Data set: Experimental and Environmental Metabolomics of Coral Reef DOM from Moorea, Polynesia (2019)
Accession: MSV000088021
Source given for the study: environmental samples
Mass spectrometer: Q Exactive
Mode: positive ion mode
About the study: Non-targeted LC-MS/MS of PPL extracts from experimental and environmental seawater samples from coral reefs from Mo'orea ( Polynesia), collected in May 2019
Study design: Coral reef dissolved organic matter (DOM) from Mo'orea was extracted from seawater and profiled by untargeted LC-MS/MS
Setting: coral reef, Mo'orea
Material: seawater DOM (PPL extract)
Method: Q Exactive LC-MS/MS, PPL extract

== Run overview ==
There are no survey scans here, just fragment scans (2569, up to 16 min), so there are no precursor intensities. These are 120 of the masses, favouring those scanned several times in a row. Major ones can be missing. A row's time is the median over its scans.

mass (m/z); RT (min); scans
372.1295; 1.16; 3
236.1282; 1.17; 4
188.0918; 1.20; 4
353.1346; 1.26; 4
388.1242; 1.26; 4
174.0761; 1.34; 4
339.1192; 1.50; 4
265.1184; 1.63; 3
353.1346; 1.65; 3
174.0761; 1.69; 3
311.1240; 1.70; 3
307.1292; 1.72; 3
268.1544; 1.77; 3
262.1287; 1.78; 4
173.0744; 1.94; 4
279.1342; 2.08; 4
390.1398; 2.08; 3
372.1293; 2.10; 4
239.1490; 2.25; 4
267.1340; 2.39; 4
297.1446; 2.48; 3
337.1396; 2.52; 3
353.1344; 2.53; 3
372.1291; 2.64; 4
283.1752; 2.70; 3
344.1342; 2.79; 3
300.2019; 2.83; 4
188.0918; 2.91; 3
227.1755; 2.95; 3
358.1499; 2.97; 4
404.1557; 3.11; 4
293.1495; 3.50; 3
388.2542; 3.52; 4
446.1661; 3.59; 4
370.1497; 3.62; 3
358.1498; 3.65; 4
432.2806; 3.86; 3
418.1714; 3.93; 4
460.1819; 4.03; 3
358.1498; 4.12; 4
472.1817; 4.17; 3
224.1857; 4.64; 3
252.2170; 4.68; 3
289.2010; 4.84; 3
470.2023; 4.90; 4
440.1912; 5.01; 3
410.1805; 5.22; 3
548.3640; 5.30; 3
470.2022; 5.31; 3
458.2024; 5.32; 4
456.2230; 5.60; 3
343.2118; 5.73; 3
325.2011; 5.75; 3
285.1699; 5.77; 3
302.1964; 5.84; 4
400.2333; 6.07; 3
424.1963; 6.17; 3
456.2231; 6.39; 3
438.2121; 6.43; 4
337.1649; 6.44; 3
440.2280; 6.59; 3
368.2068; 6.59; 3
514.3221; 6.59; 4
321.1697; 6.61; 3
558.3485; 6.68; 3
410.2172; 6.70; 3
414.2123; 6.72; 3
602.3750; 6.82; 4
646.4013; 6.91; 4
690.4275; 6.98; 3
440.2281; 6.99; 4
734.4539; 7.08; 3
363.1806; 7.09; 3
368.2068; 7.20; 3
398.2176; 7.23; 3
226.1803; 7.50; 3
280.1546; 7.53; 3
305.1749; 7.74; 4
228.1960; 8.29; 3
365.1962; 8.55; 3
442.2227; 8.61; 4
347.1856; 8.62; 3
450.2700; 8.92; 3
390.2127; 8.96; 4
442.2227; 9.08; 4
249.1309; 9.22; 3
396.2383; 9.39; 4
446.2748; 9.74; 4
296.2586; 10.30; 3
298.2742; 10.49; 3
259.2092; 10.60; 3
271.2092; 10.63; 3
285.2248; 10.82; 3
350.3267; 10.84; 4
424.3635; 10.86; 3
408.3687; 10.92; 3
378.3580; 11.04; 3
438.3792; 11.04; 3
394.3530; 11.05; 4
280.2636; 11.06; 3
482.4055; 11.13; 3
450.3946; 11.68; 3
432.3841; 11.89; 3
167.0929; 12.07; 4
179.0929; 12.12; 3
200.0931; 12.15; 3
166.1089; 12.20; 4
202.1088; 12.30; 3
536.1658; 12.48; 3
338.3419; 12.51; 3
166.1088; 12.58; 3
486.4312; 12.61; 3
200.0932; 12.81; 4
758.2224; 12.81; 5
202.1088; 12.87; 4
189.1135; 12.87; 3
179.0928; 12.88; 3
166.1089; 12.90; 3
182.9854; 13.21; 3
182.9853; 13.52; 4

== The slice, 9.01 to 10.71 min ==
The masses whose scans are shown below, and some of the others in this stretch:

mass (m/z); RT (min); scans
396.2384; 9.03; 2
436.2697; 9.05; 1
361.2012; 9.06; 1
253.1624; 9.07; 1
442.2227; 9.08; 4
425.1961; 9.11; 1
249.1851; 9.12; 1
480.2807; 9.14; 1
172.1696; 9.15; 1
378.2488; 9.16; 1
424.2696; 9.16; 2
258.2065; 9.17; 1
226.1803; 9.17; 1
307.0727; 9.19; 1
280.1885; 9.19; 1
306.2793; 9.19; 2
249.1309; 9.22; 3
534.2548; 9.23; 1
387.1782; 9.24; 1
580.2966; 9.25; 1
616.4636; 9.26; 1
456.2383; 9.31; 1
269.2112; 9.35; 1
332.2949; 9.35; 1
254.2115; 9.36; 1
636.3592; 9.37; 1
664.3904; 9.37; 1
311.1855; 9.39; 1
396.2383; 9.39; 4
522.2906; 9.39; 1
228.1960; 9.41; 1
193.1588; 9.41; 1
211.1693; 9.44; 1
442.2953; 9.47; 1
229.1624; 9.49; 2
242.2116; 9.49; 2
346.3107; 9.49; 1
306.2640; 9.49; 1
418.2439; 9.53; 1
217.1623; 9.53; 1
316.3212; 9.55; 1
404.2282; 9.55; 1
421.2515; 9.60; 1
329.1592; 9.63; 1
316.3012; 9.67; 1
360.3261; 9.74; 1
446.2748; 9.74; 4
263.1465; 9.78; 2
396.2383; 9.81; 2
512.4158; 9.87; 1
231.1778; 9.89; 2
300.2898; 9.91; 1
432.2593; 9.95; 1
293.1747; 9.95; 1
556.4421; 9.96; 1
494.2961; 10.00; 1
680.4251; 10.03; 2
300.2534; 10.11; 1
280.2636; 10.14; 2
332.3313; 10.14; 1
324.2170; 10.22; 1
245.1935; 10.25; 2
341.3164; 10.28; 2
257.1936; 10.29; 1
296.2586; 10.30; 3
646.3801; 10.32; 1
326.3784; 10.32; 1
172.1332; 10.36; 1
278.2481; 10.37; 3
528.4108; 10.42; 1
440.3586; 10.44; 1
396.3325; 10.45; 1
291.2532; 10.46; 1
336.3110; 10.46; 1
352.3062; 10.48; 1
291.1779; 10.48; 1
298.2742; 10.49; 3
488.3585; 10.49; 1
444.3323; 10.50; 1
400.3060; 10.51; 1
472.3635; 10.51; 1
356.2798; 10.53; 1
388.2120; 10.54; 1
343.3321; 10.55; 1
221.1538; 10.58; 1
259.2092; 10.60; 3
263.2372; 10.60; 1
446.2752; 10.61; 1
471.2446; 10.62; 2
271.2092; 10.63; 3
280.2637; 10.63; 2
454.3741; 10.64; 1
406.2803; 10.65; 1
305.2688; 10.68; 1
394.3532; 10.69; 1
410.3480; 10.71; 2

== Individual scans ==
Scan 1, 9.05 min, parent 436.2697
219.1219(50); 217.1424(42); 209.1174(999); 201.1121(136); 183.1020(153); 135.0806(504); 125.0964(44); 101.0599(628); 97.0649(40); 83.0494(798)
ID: C24H38NO6+; most likely C24H34O6 as [M+NH4]+. No structure assigned. Likely class: Benzene and substituted derivatives.
Ranked candidates for C24H34O6 [M+NH4]+: CC(C)OCC(O)COc1ccc(C(C)(C)c2ccc(OCC(O)CO)cc2)cc1 47%; something else 53%

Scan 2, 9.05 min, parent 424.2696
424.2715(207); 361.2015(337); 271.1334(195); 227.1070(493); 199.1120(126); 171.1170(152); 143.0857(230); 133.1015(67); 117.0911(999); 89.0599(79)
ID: C23H38NO6+; most likely C23H34O6 as [M+NH4]+. No structure assigned.

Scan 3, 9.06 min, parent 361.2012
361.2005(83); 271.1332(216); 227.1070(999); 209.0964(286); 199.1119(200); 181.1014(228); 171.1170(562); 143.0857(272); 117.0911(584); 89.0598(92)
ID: Composition C21H29O5+; not identified further.

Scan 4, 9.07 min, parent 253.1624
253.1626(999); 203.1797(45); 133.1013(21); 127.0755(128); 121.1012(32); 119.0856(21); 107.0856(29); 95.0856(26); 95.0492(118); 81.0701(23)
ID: Tentative composition C15H25OS+. Another ion of the same compound would help confirm this.

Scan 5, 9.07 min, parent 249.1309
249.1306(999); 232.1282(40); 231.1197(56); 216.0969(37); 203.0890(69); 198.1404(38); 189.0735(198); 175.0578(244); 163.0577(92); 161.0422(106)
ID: Composition C15H21OS+; not identified further.

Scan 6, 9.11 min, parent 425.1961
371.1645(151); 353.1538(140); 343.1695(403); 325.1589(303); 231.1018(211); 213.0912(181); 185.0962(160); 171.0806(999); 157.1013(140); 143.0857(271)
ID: Composition C25H29O6+; not identified further.

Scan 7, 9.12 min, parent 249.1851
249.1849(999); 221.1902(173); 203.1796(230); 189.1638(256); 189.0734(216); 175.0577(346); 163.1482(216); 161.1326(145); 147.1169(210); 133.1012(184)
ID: Precursor loses CO to 221.1902, CH2O2 to 203.1796, C2H4O2 to 189.1638. Composition C16H25O2+; not identified further.

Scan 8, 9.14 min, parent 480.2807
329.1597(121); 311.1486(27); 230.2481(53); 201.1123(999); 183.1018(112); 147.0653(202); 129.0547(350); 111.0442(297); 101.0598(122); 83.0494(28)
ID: Tentatively O=C(CCCCC(=O)OCCCCOC(=O)CCC(=O)OCCCCO)OCCCCO or a related isomer (C22H38O10, [M+NH4]+).

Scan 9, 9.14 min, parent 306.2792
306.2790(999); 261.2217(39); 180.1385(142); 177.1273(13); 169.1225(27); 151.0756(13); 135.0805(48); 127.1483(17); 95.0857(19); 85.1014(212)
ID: Precursor loses C2H7N to 261.2217. C20H36NO+; most likely C20H35NO as [M+H]+. No structure assigned. Likely class: Benzene and substituted derivatives.

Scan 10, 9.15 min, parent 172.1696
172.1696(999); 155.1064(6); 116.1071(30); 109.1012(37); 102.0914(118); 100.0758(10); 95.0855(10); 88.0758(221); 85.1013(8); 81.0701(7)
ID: C10H22NO+; most likely C10H21NO as [M+H]+. No structure assigned.
Ranked candidates for C10H21NO [M+H]+: Decanamide, CCCCCCCCCC(N)=O 20%; something else 80%

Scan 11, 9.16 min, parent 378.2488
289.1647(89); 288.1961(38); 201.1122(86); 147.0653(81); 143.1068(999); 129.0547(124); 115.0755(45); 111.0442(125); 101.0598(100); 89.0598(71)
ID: C18H36NO7+; most likely C18H32O7 as [M+NH4]+. No structure assigned.

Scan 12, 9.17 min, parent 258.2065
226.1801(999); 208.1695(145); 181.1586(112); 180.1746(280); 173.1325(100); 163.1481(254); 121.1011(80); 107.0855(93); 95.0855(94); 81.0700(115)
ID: Composition C14H28NO3+; not identified further. Likely class: Fatty Acyls.

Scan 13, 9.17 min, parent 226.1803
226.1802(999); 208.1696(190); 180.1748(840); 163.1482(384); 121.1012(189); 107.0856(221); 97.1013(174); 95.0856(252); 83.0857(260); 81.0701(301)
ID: Level 3: related to the [M+H-H2O]+ ion of Brassylic acid, O=C(O)CCCCCCCCCCCC(=O)O, with +HN -O (-0.9840 Da). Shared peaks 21, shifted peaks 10. Ion formula C13H24NO2+. Likely change: O replaced by NH (such as acid to amide). The link is tentative.

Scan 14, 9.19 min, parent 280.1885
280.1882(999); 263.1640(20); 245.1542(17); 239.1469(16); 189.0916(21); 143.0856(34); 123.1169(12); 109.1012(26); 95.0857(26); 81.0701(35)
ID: Composition C14H27NNaO3+; not identified further. Another ion of the same compound would help confirm this.

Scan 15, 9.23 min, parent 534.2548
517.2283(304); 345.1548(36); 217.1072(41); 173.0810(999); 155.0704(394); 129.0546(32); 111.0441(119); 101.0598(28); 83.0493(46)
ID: C24H40NO12+; most likely C24H36O12 as [M+NH4]+. No structure assigned.
Ranked candidates for C24H36O12 [M+NH4]+: O=C1CCCCC(=O)OCCOC(=O)CCCCC(=O)OCCOC(=O)CCCCC(=O)OCCO1 (in silico) 22%; something else 78%

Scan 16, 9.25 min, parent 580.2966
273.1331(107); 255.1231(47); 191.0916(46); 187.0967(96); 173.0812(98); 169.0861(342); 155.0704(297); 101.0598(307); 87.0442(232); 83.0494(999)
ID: C26H46NO13+; most likely C26H42O13 as [M+NH4]+. No structure assigned. Likely class: Carboxylic acids and derivatives.

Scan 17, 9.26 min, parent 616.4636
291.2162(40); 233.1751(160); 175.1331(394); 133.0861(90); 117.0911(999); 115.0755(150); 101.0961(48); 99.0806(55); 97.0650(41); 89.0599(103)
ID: [M+NH4]+ of C30H62O11: PPG (10), CC(O)COC(C)COC(C)COC(C)COC(C)COC(C)COC(C)COC(C)COC(C)COC(C)CO, or an isomer much like it. Likely class: Organooxygen compounds.
Ranked candidates for C30H62O11 [M+NH4]+: PPG (10), CC(O)COC(C)COC(C)COC(C)COC(C)COC(C)COC(C)COC(C)COC(C)COC(C)CO 47%; CC(O)COC(C)COC(C)COC(C)COC(C)COCC(C)OCC(C)OCC(C)OCC(C)OCC(C)O 10%; something else 43%

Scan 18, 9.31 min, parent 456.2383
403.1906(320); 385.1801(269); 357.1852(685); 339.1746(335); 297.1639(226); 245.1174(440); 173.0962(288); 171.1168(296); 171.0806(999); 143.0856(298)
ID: C26H34NO6+; most likely C26H30O6 as [M+NH4]+. No structure assigned.

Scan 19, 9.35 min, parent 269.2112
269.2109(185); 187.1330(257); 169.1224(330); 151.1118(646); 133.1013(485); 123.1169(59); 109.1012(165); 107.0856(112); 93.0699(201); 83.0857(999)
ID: Composition C16H29O3+; not identified further.

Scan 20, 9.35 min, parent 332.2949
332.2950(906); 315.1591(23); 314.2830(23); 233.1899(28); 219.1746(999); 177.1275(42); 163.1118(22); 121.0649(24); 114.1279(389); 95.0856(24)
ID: Composition C22H38NO+; not identified further.

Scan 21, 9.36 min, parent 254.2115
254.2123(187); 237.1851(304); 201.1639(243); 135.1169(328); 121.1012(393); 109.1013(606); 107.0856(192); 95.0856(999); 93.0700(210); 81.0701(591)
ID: Composition C15H28NO2+; not identified further.

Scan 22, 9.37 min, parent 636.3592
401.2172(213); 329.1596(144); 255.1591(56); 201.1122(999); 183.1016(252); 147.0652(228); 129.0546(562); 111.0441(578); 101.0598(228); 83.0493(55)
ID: C30H54NO13+; most likely C30H50O13 as [M+NH4]+. No structure assigned.
Ranked candidates for C30H50O13 [M+NH4]+: O=C(O)CCCCC(=O)OCCCCOC(=O)CCCCC(=O)OCCCCOC(=O)CCCCC(=O)OCCCCO (in silico) 19%; something else 81%

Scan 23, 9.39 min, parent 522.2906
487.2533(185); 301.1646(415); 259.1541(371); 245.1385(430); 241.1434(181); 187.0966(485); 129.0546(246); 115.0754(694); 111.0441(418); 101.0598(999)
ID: C24H44NO11+; most likely C24H40O11 as [M+NH4]+. No structure assigned.

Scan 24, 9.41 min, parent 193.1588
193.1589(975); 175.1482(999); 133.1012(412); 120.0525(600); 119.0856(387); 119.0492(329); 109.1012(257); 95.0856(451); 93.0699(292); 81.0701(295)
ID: Composition C13H21O+; not identified further. Possibly formed in the source.

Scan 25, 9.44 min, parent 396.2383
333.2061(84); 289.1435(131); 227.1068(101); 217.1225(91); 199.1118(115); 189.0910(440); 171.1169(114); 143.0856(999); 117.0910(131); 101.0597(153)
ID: C21H34NO6+; most likely C21H30O6 as [M+NH4]+. No structure assigned.

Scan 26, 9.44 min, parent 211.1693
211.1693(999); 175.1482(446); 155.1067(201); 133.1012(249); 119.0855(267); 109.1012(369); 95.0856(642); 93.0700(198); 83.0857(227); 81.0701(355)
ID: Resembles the [M+H-H2O]+ spectrum of 3-hydroxylauric acid (CCCCCCCCCC(O)CC(=O)O, m/z 199.1693); the precursor differs by +C. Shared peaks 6, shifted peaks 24. That gives C13H23O2+. Treat the relationship as a lead only.

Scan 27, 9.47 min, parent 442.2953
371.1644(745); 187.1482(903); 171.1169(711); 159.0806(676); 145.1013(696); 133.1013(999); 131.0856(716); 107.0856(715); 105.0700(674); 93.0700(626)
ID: Composition C27H40NO4+; not identified further.

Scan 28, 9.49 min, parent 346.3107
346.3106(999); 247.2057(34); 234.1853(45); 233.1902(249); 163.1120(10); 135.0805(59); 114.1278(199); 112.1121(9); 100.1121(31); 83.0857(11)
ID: C23H40NO+; most likely C23H39NO as [M+H]+. No structure assigned.

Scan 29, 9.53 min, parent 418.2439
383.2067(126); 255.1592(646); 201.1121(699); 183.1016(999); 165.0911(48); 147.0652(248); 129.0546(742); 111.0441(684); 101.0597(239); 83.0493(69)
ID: Composition C20H36NO8+; not identified further.

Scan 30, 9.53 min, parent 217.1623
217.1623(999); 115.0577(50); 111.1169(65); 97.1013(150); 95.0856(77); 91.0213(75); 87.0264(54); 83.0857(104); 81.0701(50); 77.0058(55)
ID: C12H25OS+; most likely C12H24OS as [M+H]+. No structure assigned.

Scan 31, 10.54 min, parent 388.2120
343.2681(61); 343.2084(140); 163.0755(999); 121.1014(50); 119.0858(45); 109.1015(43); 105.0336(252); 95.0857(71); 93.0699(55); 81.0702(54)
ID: Composition C22H30NO5+; not identified further.

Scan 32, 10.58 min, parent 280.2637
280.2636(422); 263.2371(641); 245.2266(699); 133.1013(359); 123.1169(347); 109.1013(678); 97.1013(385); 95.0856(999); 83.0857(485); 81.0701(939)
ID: Composition C18H34NO+; not identified further. Likely class: Fatty Acyls.

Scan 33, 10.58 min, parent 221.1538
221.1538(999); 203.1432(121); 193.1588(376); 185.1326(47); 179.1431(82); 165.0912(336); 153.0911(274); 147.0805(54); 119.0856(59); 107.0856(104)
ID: Composition C14H21O2+; not identified further.

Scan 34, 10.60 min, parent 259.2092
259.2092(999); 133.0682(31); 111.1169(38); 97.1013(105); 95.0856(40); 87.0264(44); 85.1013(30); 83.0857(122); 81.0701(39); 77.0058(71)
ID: C15H31OS+; most likely C15H30OS as [M+H]+. No structure assigned.

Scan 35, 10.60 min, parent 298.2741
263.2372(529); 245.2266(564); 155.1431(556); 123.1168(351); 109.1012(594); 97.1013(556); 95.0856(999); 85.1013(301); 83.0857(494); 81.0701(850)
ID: Composition C18H36NO2+; not identified further. Likely class: Fatty Acyls.

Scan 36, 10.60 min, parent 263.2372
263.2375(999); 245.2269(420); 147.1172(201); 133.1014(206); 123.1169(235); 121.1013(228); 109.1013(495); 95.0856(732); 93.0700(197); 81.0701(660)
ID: Composition C18H31O+; not identified further.

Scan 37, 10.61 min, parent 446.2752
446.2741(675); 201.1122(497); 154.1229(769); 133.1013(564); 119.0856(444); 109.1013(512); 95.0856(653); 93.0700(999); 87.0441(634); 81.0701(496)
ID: Composition C22H40NO8+; not identified further.

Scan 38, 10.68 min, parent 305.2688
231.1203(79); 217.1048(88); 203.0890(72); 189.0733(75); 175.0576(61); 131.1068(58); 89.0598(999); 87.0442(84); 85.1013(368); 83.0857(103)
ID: C17H37O4+; most likely C17H36O4 as [M+H]+. No structure assigned. Likely class: Organooxygen compounds.
Ranked candidates for C17H36O4 [M+H]+: CCCCCCCCCCOCCOCCOCC(C)O (in silico) 17%; CCCCCCCCCCOCCOCCOCCCO (in silico) 3%; something else 80%

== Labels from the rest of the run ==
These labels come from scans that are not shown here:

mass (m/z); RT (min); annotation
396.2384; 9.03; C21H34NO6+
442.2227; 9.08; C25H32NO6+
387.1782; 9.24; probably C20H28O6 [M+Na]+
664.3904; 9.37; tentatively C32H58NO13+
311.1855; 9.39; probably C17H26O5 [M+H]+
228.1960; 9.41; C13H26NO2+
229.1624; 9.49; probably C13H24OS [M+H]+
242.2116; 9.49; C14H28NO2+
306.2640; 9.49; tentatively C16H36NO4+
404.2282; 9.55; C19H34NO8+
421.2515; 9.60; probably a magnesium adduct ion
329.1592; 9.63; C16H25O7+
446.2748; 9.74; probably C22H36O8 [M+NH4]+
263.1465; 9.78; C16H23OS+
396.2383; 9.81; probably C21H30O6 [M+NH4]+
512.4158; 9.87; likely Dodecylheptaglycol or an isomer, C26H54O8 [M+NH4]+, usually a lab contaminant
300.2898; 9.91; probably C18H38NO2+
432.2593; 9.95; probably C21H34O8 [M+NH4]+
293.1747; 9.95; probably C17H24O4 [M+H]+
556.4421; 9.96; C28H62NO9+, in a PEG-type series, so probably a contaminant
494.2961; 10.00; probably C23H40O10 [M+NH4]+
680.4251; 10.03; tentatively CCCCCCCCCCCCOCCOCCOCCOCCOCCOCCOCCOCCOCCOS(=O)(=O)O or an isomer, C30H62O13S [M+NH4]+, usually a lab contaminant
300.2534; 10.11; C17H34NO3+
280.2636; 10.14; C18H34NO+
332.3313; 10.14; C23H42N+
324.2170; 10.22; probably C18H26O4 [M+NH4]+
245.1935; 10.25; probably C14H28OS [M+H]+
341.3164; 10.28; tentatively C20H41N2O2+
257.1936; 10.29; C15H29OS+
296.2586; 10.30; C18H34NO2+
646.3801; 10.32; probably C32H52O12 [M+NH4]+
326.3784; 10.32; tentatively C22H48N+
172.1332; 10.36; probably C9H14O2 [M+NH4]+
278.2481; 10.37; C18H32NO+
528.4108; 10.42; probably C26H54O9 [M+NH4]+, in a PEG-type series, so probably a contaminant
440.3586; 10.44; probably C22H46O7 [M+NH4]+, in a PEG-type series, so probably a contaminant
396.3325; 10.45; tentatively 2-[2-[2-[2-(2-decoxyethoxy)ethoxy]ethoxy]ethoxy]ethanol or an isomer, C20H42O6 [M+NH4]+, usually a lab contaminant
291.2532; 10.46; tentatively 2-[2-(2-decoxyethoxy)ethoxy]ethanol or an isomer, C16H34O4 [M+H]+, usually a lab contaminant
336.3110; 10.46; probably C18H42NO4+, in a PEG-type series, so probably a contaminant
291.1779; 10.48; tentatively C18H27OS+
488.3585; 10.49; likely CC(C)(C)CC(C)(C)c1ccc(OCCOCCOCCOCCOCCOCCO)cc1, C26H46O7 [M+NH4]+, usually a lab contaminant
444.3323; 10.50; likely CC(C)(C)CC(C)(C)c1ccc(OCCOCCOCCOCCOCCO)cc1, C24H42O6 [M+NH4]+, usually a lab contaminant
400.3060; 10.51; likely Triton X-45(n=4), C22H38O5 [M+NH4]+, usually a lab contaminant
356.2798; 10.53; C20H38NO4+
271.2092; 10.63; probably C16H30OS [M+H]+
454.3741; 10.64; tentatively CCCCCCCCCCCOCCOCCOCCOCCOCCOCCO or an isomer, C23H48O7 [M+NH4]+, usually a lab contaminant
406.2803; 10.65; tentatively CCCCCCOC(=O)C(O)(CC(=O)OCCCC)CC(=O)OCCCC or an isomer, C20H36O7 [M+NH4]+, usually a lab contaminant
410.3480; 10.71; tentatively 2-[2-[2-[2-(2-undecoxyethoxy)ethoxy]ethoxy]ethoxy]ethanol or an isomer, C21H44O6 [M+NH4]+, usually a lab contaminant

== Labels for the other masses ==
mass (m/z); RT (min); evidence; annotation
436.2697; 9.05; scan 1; probably C24H34O6 [M+NH4]+
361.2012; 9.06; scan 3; C21H29O5+
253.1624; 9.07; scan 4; tentatively C15H25OS+
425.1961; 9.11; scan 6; C25H29O6+
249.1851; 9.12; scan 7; C16H25O2+
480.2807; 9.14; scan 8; tentatively O=C(CCCCC(=O)OCCCCOC(=O)CCC(=O)OCCCCO)OCCCCO or an isomer, C22H38O10 [M+NH4]+, usually a lab contaminant
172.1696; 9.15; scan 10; probably C10H21NO [M+H]+
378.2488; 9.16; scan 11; probably C18H32O7 [M+NH4]+
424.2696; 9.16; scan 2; probably C23H34O6 [M+NH4]+
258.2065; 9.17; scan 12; C14H28NO3+
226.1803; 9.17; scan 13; C13H24NO2+
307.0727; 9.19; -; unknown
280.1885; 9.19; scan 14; probably C14H27NNaO3+
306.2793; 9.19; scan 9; probably C20H35NO [M+H]+
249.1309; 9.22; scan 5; C15H21OS+
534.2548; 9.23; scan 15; probably C24H36O12 [M+NH4]+
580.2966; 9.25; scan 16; probably C26H42O13 [M+NH4]+
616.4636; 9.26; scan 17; PPG (10) or an isomer, C30H62O11 [M+NH4]+, usually a lab contaminant
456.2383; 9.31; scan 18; probably C26H30O6 [M+NH4]+
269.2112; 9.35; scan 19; C16H29O3+
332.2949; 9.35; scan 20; C22H38NO+
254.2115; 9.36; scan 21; C15H28NO2+
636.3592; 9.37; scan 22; probably C30H50O13 [M+NH4]+
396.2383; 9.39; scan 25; probably C21H30O6 [M+NH4]+
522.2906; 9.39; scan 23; probably C24H40O11 [M+NH4]+
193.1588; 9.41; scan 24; C13H21O+
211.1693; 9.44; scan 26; C13H23O2+
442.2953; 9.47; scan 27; C27H40NO4+
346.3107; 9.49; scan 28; probably C23H39NO [M+H]+
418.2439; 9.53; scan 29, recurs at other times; C20H36NO8+ (perhaps background, or a peak's tail)
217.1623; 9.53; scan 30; probably C12H24OS [M+H]+
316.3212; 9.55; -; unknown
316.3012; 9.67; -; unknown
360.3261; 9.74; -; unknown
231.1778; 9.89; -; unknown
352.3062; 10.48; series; probably an ethoxylated polymer, one of a series 44.026 Da apart in neutral mass
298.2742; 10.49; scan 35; C18H36NO2+
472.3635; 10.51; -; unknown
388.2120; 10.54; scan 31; C22H30NO5+
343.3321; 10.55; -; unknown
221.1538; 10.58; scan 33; C14H21O2+
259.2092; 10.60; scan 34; probably C15H30OS [M+H]+
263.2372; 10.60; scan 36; C18H31O+
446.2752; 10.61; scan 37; C22H40NO8+
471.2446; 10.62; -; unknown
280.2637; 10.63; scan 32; C18H34NO+
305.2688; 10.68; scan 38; probably C17H36O4 [M+H]+
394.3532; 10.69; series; probably an ethoxylated polymer, one of a series 44.026 Da apart in neutral mass